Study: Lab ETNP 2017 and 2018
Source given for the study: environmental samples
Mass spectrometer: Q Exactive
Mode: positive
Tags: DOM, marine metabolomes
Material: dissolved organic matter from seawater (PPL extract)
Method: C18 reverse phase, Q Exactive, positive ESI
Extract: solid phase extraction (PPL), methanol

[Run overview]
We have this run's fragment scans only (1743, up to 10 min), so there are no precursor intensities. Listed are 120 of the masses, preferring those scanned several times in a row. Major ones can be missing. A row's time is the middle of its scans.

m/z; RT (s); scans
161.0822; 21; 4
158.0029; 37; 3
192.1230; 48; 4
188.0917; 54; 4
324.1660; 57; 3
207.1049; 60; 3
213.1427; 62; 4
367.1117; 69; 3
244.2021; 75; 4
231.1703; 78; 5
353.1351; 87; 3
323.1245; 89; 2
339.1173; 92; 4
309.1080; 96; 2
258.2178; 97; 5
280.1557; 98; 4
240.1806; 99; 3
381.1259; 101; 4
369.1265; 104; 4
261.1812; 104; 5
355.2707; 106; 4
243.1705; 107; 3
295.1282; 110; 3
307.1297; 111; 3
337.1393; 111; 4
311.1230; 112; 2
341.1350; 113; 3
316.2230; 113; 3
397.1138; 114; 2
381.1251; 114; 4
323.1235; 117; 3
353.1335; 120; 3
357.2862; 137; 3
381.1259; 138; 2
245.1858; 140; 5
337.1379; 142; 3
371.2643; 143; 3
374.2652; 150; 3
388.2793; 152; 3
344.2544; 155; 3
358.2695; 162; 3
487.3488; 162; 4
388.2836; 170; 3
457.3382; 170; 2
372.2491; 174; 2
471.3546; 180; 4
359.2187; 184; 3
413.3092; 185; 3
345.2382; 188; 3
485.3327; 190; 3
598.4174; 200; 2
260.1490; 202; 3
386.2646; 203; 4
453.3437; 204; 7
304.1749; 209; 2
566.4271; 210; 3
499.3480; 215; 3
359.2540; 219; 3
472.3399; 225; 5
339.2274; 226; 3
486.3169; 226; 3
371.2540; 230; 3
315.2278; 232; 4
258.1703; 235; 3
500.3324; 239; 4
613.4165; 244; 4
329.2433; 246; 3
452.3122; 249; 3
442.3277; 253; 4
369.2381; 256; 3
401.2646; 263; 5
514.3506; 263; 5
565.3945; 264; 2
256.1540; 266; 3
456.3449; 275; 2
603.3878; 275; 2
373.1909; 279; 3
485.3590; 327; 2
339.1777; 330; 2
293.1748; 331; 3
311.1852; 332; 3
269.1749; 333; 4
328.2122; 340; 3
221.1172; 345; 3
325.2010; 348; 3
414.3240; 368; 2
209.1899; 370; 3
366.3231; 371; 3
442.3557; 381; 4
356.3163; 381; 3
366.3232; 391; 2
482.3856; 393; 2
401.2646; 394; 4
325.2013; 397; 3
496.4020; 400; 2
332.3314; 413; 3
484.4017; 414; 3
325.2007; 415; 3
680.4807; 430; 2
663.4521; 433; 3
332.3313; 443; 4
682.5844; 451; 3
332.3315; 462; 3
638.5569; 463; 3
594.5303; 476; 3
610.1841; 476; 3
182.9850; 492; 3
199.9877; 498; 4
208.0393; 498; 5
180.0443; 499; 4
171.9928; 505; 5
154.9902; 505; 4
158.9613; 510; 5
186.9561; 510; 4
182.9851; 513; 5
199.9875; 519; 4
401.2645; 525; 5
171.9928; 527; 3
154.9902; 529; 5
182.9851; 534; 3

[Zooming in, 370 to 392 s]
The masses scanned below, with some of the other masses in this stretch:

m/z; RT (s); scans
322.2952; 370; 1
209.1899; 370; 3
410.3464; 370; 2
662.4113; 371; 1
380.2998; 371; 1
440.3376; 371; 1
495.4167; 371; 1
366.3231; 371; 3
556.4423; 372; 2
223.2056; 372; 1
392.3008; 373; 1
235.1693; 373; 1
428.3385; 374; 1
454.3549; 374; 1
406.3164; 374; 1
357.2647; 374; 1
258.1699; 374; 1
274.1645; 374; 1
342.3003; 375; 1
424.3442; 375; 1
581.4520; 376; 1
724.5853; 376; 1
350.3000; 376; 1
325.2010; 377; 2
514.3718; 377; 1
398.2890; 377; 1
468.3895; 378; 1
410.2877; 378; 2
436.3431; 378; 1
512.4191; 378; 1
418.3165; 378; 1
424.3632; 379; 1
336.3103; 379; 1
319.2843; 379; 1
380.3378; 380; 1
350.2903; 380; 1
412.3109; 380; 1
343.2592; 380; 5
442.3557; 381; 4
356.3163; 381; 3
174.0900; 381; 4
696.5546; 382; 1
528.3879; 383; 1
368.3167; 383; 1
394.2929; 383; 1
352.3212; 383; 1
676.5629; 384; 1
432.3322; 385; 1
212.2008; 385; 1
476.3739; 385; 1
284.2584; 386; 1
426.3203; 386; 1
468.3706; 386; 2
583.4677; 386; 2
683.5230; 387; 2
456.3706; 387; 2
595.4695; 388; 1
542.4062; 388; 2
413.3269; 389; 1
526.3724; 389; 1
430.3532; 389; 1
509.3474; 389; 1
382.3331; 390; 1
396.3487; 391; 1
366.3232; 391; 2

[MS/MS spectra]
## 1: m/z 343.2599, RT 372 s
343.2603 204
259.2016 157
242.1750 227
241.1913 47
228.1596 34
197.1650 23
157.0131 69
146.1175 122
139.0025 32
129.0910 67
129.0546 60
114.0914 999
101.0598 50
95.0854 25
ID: C18H35N2O4+; most likely C18H34N2O4 as [M+H]+. No structure assigned. Class: Fatty Acyls.
Fragment ions:
- 101.0598 = C5H9O2+
- 114.0914 = C6H12NO+
- 129.0546 = C6H9O3+
- 129.0910 = C7H13O2+
- 146.1175 = C7H16NO2+
- 241.1913 = C13H25N2O2+
- 242.1750 = C13H24NO3+
- 259.2016 = C13H27N2O3+ (C5H8O lost)
- 343.2603 = precursor

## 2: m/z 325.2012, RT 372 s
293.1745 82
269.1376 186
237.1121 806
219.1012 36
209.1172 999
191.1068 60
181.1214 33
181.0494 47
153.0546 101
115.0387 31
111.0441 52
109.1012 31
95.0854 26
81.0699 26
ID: Best ion formula, uncertain: C18H29O5+.
Fragment ions:
- 111.0441 = C6H7O2+
- 153.0546 = C8H9O3+
- 181.0494 = C9H9O4+
- 191.1068 = C12H15O2+
- 209.1172 = C12H17O3+
- 237.1121 = C13H17O4+ (C5H12O lost)
- 269.1376 = C14H21O5+ (C4H8 lost)
- 293.1745 = C17H25O4+ (CH4O lost)

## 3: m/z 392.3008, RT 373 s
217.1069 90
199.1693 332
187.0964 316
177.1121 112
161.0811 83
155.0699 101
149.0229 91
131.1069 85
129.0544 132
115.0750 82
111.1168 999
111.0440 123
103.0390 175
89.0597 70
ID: C20H42NO6+; most likely C20H38O6 as [M+NH4]+. No structure assigned.
Fragment ions:
- 89.0597 = C4H9O2+
- 103.0390 = C4H7O3+
- 111.0440 = C6H7O2+
- 111.1168 = C8H15+
- 115.0750 = C6H11O2+
- 129.0544 = C6H9O3+
- 131.1069 = C7H15O2+
- 155.0699 = C8H11O3+
- 161.0811 = C7H13O4+
- 177.1121 = C8H17O4+
- 187.0964 = C9H15O4+
- 199.1693 = C12H23O2+

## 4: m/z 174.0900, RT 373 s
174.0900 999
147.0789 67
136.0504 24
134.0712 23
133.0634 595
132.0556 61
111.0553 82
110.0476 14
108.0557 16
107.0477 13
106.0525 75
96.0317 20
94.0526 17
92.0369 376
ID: Precursor loses HCN to 147.0789. Fragments with one fitting formula: 132.0556 C7H6N3+. No confident formula. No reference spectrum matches.

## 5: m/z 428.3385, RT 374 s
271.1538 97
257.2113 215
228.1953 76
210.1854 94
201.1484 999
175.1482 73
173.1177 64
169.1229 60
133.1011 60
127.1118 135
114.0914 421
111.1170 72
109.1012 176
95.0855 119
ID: Ion formula C24H46NO5+; adduct and structure open. Class: Glycerolipids.
Fragment ions:
- 95.0855 = C7H11+
- 109.1012 = C8H13+
- 111.1170 = C8H15+
- 127.1118 = C8H15O+
- 133.1011 = C10H13+
- 169.1229 = C10H17O2+
- 173.1177 = C9H17O3+
- 175.1482 = C13H19+
- 201.1484 = C11H21O3+
- 210.1854 = C13H24NO+
- 228.1953 = C13H26NO2+
- 257.2113 = C15H29O3+
- 271.1538 = C14H23O5+

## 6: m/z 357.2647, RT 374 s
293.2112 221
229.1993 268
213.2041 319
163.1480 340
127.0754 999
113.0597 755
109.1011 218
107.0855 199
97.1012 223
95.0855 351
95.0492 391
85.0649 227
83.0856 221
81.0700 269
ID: Ion formula C20H37O5+; adduct and structure open.
Fragment ions:
- 81.0700 = C6H9+
- 83.0856 = C6H11+
- 85.0649 = C5H9O+
- 95.0492 = C6H7O+
- 95.0855 = C7H11+
- 97.1012 = C7H13+
- 107.0855 = C8H11+
- 109.1011 = C8H13+
- 113.0597 = C6H9O2+
- 127.0754 = C7H11O2+
- 163.1480 = C12H19+
- 293.2112 = C18H29O3+

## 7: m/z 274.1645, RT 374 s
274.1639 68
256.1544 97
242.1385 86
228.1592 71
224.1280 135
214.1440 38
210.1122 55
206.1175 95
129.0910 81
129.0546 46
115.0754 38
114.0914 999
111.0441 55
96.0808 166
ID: [M+H]+ of C13H23NO5; a weak lead is 6-[(6-methoxy-6-oxohexyl)amino]-6-oxohexanoic acid, COC(=O)CCCCCNC(=O)CCCCC(=O)O or something close to it. Class: Fatty Acyls.
Fragment ions:
- 96.0808 = C6H10N+
- 111.0441 = C6H7O2+
- 114.0914 = C6H12NO+
- 129.0546 = C6H9O3+
- 129.0910 = C7H13O2+
- 206.1175 = C12H16NO2+
- 210.1122 = C11H16NO3+
- 224.1280 = C12H18NO3+
- 228.1592 = C12H22NO3+ (CH2O2 lost)
- 242.1385 = C12H20NO4+ (CH4O lost)
- 256.1544 = C13H22NO4+ (H2O lost)
- 274.1639 = precursor
Candidates for C13H23NO5 [M+H]+, with the chance of each:
- 6-[(6-methoxy-6-oxohexyl)amino]-6-oxohexanoic acid, COC(=O)CCCCCNC(=O)CCCCC(=O)O: 18%
- O=C(O)CCCCCNC(=O)CCCCCC(=O)O (in silico): 4%
- none of these: 78%

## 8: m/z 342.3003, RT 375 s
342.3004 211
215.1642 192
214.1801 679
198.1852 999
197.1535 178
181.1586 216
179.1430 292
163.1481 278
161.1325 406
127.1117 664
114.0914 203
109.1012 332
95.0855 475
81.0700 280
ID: Ion formula C20H40NO3+; adduct and structure open.
Fragment ions:
- 81.0700 = C6H9+
- 95.0855 = C7H11+
- 109.1012 = C8H13+
- 114.0914 = C6H12NO+
- 127.1117 = C8H15O+
- 161.1325 = C12H17+
- 163.1481 = C12H19+
- 179.1430 = C12H19O+
- 181.1586 = C12H21O+
- 197.1535 = C12H21O2+
- 198.1852 = C12H24NO+
- 214.1801 = C12H24NO2+
- 215.1642 = C12H23O3+
- 342.3004 = precursor

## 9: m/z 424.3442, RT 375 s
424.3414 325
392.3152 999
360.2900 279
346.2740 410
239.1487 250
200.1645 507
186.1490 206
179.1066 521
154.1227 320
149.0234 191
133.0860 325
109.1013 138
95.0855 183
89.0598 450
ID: Ion formula C25H46NO4+; adduct and structure open.
Fragment ions:
- 95.0855 = C7H11+
- 109.1013 = C8H13+
- 149.0234 = C8H5O3+
- 154.1227 = C9H16NO+
- 179.1066 = C11H15O2+
- 186.1490 = C10H20NO2+
- 200.1645 = C11H22NO2+
- 346.2740 = C22H36NO2+
- 360.2900 = C23H38NO2+
- 392.3152 = C24H42NO3+ (CH4O lost)
- 424.3414 = precursor

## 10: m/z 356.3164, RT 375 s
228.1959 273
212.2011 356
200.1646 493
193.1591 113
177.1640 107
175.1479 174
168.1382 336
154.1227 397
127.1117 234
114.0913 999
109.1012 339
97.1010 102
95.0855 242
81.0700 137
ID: C21H42NO3+; most likely C21H41NO3 as [M+H]+. No structure assigned.
Fragment ions:
- 81.0700 = C6H9+
- 95.0855 = C7H11+
- 97.1010 = C7H13+
- 109.1012 = C8H13+
- 114.0913 = C6H12NO+
- 127.1117 = C8H15O+
- 154.1227 = C9H16NO+
- 168.1382 = C10H18NO+
- 175.1479 = C13H19+
- 177.1640 = C13H21+
- 193.1591 = C13H21O+
- 200.1646 = C11H22NO2+
- 212.2011 = C13H26NO+
- 228.1959 = C13H26NO2+
Candidates for C21H41NO3 [M+H]+, with the chance of each:
- CCCCCCCCCCCCCCC(=O)NCCCCCC(=O)O (in silico): 12%
- 13-(octanoylamino)tridecanoic acid, CCCCCCCC(=O)NCCCCCCCCCCCCC(=O)O: 6%
- N-Palmitoyl valine, CCCCCCCCCCCCCCCC(=O)NC(C(=O)O)C(C)C: 6%
- none of these: 76%

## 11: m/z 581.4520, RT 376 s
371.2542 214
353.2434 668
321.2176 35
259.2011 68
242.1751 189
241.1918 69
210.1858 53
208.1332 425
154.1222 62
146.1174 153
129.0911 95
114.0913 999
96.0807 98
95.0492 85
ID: Best ion formula, uncertain: C33H61N2O6+.
Fragment ions:
- 95.0492 = C6H7O+
- 96.0807 = C6H10N+
- 114.0913 = C6H12NO+
- 129.0911 = C7H13O2+
- 146.1174 = C7H16NO2+
- 154.1222 = C9H16NO+
- 208.1332 = C12H18NO2+
- 210.1858 = C13H24NO+
- 241.1918 = C13H25N2O2+
- 242.1751 = C13H24NO3+
- 259.2011 = C13H27N2O3+
- 353.2434 = C19H33N2O4+
- 371.2542 = C19H35N2O5+

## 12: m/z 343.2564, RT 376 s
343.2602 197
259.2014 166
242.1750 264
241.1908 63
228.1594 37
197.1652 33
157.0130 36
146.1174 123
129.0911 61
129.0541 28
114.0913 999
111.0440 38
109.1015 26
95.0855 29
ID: Fragments with one fitting formula: 146.1174 C7H16NO2+, 129.0911 C7H13O2+, 114.0913 C6H12NO+. No confident formula. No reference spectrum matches.

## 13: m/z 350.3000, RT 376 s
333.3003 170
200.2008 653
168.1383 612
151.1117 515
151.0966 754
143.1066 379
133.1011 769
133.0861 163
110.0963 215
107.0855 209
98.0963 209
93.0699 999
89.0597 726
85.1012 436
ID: Fragments with one fitting formula: 143.1066 C8H15O2+, 133.1011 C10H13+, 133.0861 C6H13O3+, 110.0963 C7H12N+, 107.0855 C8H11+, 98.0963 C6H12N+, 93.0699 C7H9+, 89.0597 C4H9O2+, 85.1012 C6H13+. No confident formula. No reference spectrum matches.

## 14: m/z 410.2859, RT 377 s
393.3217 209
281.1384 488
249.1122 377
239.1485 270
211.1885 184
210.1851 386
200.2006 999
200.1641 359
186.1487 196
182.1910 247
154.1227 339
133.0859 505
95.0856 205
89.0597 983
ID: Fragments with one fitting formula: 154.1227 C9H16NO+, 133.0859 C6H13O3+, 95.0856 C7H11+, 89.0597 C4H9O2+. No confident formula. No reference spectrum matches.

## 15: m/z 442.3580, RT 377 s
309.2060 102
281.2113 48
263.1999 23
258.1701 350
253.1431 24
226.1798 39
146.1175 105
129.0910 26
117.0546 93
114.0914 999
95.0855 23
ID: Fragments with one fitting formula: 146.1175 C7H16NO2+, 117.0546 C5H9O3+, 114.0914 C6H12NO+. No confident formula. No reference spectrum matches.

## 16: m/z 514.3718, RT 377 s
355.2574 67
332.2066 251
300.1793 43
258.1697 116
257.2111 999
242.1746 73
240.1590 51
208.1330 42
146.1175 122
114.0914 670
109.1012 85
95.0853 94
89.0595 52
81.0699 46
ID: Best ion formula, uncertain: C28H52NO7+. A better scan would help confirm this.
Fragment ions:
- 81.0699 = C6H9+
- 95.0853 = C7H11+
- 109.1012 = C8H13+
- 208.1330 = C12H18NO2+
- 240.1590 = C13H22NO3+
- 242.1746 = C13H24NO3+
- 257.2111 = C15H29O3+
- 258.1697 = C13H24NO4+
- 300.1793 = C15H26NO5+
- 332.2066 = C16H30NO6+

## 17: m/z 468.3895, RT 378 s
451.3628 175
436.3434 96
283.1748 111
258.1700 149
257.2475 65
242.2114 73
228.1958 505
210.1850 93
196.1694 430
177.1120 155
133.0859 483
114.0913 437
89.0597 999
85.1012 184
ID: Ion formula C24H54NO7+; adduct and structure open. Class: Organooxygen compounds.
Fragment ions:
- 85.1012 = C6H13+
- 196.1694 = C12H22NO+
- 210.1850 = C13H24NO+
- 228.1958 = C13H26NO2+
- 242.2114 = C14H28NO2+
- 257.2475 = C16H33O2+
- 283.1748 = C12H27O7+
- 451.3628 = C24H51O7+ (NH3 lost)

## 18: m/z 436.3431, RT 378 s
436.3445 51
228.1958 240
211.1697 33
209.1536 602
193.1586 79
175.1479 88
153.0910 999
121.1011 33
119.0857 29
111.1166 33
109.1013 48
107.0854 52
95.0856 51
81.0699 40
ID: Best ion formula, uncertain: C26H46NO4+.
Fragment ions:
- 95.0856 = C7H11+
- 107.0854 = C8H11+
- 109.1013 = C8H13+
- 153.0910 = C9H13O2+
- 175.1479 = C13H19+
- 193.1586 = C13H21O+
- 209.1536 = C13H21O2+
- 228.1958 = C13H26NO2+
- 436.3445 = precursor

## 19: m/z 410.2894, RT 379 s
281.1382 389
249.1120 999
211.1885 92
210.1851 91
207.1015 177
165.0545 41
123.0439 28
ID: Tentative formulas, best first: C23H40NO5+, score 0.18. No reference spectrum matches.

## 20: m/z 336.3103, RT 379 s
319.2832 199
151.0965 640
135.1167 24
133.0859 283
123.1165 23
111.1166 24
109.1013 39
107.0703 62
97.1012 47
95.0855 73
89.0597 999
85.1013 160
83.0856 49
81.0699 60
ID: [M+NH4]+ of C18H38O4; probably Triethylene Glycol Monododecyl Ether, CCCCCCCCCCCCOCCOCCOCCO or a near isomer. Class: Organooxygen compounds.
Fragment ions:
- 81.0699 = C6H9+
- 83.0856 = C6H11+
- 85.1013 = C6H13+
- 95.0855 = C7H11+
- 97.1012 = C7H13+
- 107.0703 = C4H11O3+
- 151.0965 = C6H15O4+
- 319.2832 = C18H39O4+ (NH3 lost)

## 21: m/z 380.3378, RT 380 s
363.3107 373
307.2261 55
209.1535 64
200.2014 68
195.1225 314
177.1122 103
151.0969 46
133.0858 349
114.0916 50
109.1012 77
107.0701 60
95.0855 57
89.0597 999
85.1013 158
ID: [M+NH4]+ of C20H42O5; probably 3,6,9,12-Tetraoxatetracosan-1-ol, CCCCCCCCCCCCOCCOCCOCCOCCO or a near isomer. Class: Organooxygen compounds.
Fragment ions:
- 85.1013 = C6H13+
- 95.0855 = C7H11+
- 107.0701 = C4H11O3+
- 109.1012 = C8H13+
- 151.0969 = C6H15O4+
- 195.1225 = C8H19O5+
- 200.2014 = C12H26NO+
- 209.1535 = C13H21O2+
- 363.3107 = C20H43O5+ (NH3 lost)

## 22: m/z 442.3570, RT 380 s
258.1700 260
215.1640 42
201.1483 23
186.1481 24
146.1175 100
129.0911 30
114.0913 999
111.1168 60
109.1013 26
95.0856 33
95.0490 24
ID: Fragments with one fitting formula: 146.1175 C7H16NO2+, 114.0913 C6H12NO+, 111.1168 C8H15+. No confident formula. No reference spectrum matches.

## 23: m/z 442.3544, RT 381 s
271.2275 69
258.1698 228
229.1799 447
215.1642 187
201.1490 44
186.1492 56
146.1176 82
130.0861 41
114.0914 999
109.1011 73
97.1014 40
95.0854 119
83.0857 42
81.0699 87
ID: [M+H]+ of C25H47NO5; a weak lead is 6-[(18-methoxy-18-oxooctadecanoyl)amino]hexanoic acid, COC(=O)CCCCCCCCCCCCCCCCC(=O)NCCCCCC(=O)O or something close to it. A better scan would help confirm this.
Fragment ions:
- 81.0699 = C6H9+
- 83.0857 = C6H11+
- 95.0854 = C7H11+
- 97.1014 = C7H13+
- 109.1011 = C8H13+
- 114.0914 = C6H12NO+
- 130.0861 = C6H12NO2+
- 146.1176 = C7H16NO2+
- 186.1492 = C10H20NO2+
- 201.1490 = C11H21O3+
- 215.1642 = C12H23O3+
- 229.1799 = C13H25O3+
- 258.1698 = C13H24NO4+
- 271.2275 = C16H31O3+

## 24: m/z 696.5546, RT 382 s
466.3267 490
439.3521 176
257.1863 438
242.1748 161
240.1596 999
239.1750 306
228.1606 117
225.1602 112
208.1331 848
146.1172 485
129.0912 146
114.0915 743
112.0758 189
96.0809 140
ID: Fragments with one fitting formula: 129.0912 C7H13O2+, 114.0915 C6H12NO+, 112.0758 C6H10NO+, 96.0809 C6H10N+. No confident formula. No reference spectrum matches.

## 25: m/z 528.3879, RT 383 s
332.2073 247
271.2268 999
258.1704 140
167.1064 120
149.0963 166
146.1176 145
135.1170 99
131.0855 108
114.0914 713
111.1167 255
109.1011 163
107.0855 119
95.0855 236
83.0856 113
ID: Fragments with one fitting formula: 149.0963 C10H13O+, 146.1176 C7H16NO2+, 135.1170 C10H15+, 131.0855 C10H11+, 114.0914 C6H12NO+, 111.1167 C8H15+, 109.1011 C8H13+, 107.0855 C8H11+, 95.0855 C7H11+, 83.0856 C6H11+. Tentative formulas, best first: C29H54NO7+, score 0.46. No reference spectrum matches.

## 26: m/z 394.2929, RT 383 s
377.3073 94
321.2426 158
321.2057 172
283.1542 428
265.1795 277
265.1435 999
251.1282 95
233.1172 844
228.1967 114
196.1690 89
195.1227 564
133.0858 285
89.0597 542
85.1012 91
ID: Fragments with one fitting formula: 133.0858 C6H13O3+, 89.0597 C4H9O2+, 85.1012 C6H13+. No confident formula. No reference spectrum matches.

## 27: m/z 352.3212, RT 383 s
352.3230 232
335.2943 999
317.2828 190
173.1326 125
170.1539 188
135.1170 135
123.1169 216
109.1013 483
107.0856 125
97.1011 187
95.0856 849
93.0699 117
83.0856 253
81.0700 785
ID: Tentatively the lipid FA 22:3 (C22H38O2, [M+NH4]+).
Fragment ions:
- 81.0700 = C6H9+
- 83.0856 = C6H11+
- 93.0699 = C7H9+
- 95.0856 = C7H11+
- 97.1011 = C7H13+
- 107.0856 = C8H11+
- 109.1013 = C8H13+
- 123.1169 = C9H15+
- 135.1170 = C10H15+
- 170.1539 = C10H20NO+
- 173.1326 = C13H17+
- 317.2828 = C22H37O+ (H2O + NH3 lost)
- 335.2943 = C22H39O2+ (NH3 lost)
- 352.3230 = precursor

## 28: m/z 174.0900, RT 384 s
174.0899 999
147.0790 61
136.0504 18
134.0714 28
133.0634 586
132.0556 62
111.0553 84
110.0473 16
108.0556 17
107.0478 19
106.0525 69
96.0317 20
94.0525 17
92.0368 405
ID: Precursor loses HCN to 147.0790. Fragments with one fitting formula: 132.0556 C7H6N3+. No confident formula. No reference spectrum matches.

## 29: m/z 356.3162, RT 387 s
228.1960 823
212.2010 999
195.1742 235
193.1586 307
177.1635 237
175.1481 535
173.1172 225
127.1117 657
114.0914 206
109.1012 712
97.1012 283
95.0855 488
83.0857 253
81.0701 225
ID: Ion formula C21H42NO3+; adduct and structure open.
Fragment ions:
- 81.0701 = C6H9+
- 83.0857 = C6H11+
- 95.0855 = C7H11+
- 97.1012 = C7H13+
- 109.1012 = C8H13+
- 114.0914 = C6H12NO+
- 127.1117 = C8H15O+
- 173.1172 = C9H17O3+
- 175.1481 = C13H19+
- 177.1635 = C13H21+
- 193.1586 = C13H21O+
- 195.1742 = C13H23O+
- 212.2010 = C13H26NO+
- 228.1960 = C13H26NO2+

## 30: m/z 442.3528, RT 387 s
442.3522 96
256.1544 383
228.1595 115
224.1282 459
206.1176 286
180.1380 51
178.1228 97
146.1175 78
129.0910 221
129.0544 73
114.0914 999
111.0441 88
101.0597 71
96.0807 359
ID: Best ion formula, uncertain: C25H48NO5+. Class: Fatty Acyls.
Fragment ions:
- 96.0807 = C6H10N+
- 101.0597 = C5H9O2+
- 111.0441 = C6H7O2+
- 114.0914 = C6H12NO+
- 129.0544 = C6H9O3+
- 129.0910 = C7H13O2+
- 146.1175 = C7H16NO2+
- 178.1228 = C11H16NO+
- 180.1380 = C11H18NO+
- 206.1176 = C12H16NO2+
- 224.1282 = C12H18NO3+
- 228.1595 = C12H22NO3+
- 256.1544 = C13H22NO4+
- 442.3522 = precursor

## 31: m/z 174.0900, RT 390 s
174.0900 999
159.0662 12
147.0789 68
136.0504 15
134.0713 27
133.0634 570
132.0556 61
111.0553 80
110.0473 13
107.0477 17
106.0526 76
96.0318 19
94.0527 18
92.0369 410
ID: Precursor loses HCN to 147.0789. Fragments with one fitting formula: 132.0556 C7H6N3+. No confident formula. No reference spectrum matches.

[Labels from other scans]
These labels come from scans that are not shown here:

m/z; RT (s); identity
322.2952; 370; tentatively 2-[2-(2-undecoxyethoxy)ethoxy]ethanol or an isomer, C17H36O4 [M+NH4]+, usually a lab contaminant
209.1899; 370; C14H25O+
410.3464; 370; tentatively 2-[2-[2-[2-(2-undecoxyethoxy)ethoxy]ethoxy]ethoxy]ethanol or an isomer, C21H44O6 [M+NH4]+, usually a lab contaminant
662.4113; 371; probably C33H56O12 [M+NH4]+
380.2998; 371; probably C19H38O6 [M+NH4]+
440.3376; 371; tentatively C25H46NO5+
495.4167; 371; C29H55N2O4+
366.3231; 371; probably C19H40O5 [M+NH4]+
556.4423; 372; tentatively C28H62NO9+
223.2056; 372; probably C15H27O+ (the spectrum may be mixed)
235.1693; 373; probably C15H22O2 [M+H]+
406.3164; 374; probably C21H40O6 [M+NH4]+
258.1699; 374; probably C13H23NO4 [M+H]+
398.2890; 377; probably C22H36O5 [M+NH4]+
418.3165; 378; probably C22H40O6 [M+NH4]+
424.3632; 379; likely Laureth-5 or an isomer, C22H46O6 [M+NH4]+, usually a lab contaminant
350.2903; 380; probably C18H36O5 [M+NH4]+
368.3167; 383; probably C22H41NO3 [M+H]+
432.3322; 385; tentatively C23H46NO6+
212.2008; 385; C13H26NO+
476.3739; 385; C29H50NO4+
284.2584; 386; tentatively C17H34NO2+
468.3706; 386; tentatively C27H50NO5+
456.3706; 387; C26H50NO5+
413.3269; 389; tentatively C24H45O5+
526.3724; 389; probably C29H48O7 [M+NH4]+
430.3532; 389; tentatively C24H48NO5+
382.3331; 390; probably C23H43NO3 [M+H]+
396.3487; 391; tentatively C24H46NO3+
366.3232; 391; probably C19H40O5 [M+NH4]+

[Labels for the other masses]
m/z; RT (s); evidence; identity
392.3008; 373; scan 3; probably C20H38O6 [M+NH4]+
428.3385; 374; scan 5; C24H46NO5+
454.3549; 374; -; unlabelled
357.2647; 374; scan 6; C20H37O5+
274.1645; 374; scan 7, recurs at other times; tentatively 6-[(6-methoxy-6-oxohexyl)amino]-6-oxohexanoic acid or an isomer, C13H23NO5 [M+H]+, usually a lab contaminant (perhaps background, or a peak's tail)
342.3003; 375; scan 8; C20H40NO3+
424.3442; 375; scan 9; C25H46NO4+
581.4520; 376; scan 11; tentatively C33H61N2O6+
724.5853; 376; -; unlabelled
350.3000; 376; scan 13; unlabelled
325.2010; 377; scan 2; tentatively C18H29O5+
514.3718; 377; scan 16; tentatively C28H52NO7+
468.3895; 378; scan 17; C24H54NO7+
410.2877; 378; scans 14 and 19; unlabelled
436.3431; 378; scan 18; tentatively C26H46NO4+
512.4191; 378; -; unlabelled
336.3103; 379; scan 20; likely Triethylene Glycol Monododecyl Ether or an isomer, C18H38O4 [M+NH4]+, usually a lab contaminant
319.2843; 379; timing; probably [M+H]+ of the molecule that gives 336.3103 (likely Triethylene Glycol Monododecyl Ether or an isomer), usually a lab contaminant
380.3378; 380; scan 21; likely 3,6,9,12-Tetraoxatetracosan-1-ol or an isomer, C20H42O5 [M+NH4]+, usually a lab contaminant
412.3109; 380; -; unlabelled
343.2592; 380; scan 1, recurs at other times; probably C18H34N2O4 [M+H]+ (perhaps background, or a peak's tail)
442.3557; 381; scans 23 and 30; tentatively 6-[(18-methoxy-18-oxooctadecanoyl)amino]hexanoic acid or an isomer, C25H47NO5 [M+H]+
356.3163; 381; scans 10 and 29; probably C21H41NO3 [M+H]+
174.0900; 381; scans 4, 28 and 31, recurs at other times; unlabelled (perhaps background, or a peak's tail)
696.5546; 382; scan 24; unlabelled
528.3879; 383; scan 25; unlabelled
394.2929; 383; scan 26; unlabelled
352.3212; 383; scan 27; tentatively FA 22:3, C22H38O2 [M+NH4]+
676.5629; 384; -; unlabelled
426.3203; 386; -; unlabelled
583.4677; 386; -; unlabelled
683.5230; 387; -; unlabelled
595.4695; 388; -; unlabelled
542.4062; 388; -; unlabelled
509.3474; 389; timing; probably [M+H]+ of the molecule that gives 526.3724 (C29H48O7)

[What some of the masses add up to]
- At 379 s, 2 masses probably come from one molecule, likely Triethylene Glycol Monododecyl Ether or an isomer (C18H38O4), usually a lab contaminant: 336.3103 [M+NH4]+ and 319.2843 [M+H]+.
- At 389 s, 2 masses probably come from one molecule, C29H48O7: 526.3724 [M+NH4]+ and 509.3474 [M+H]+.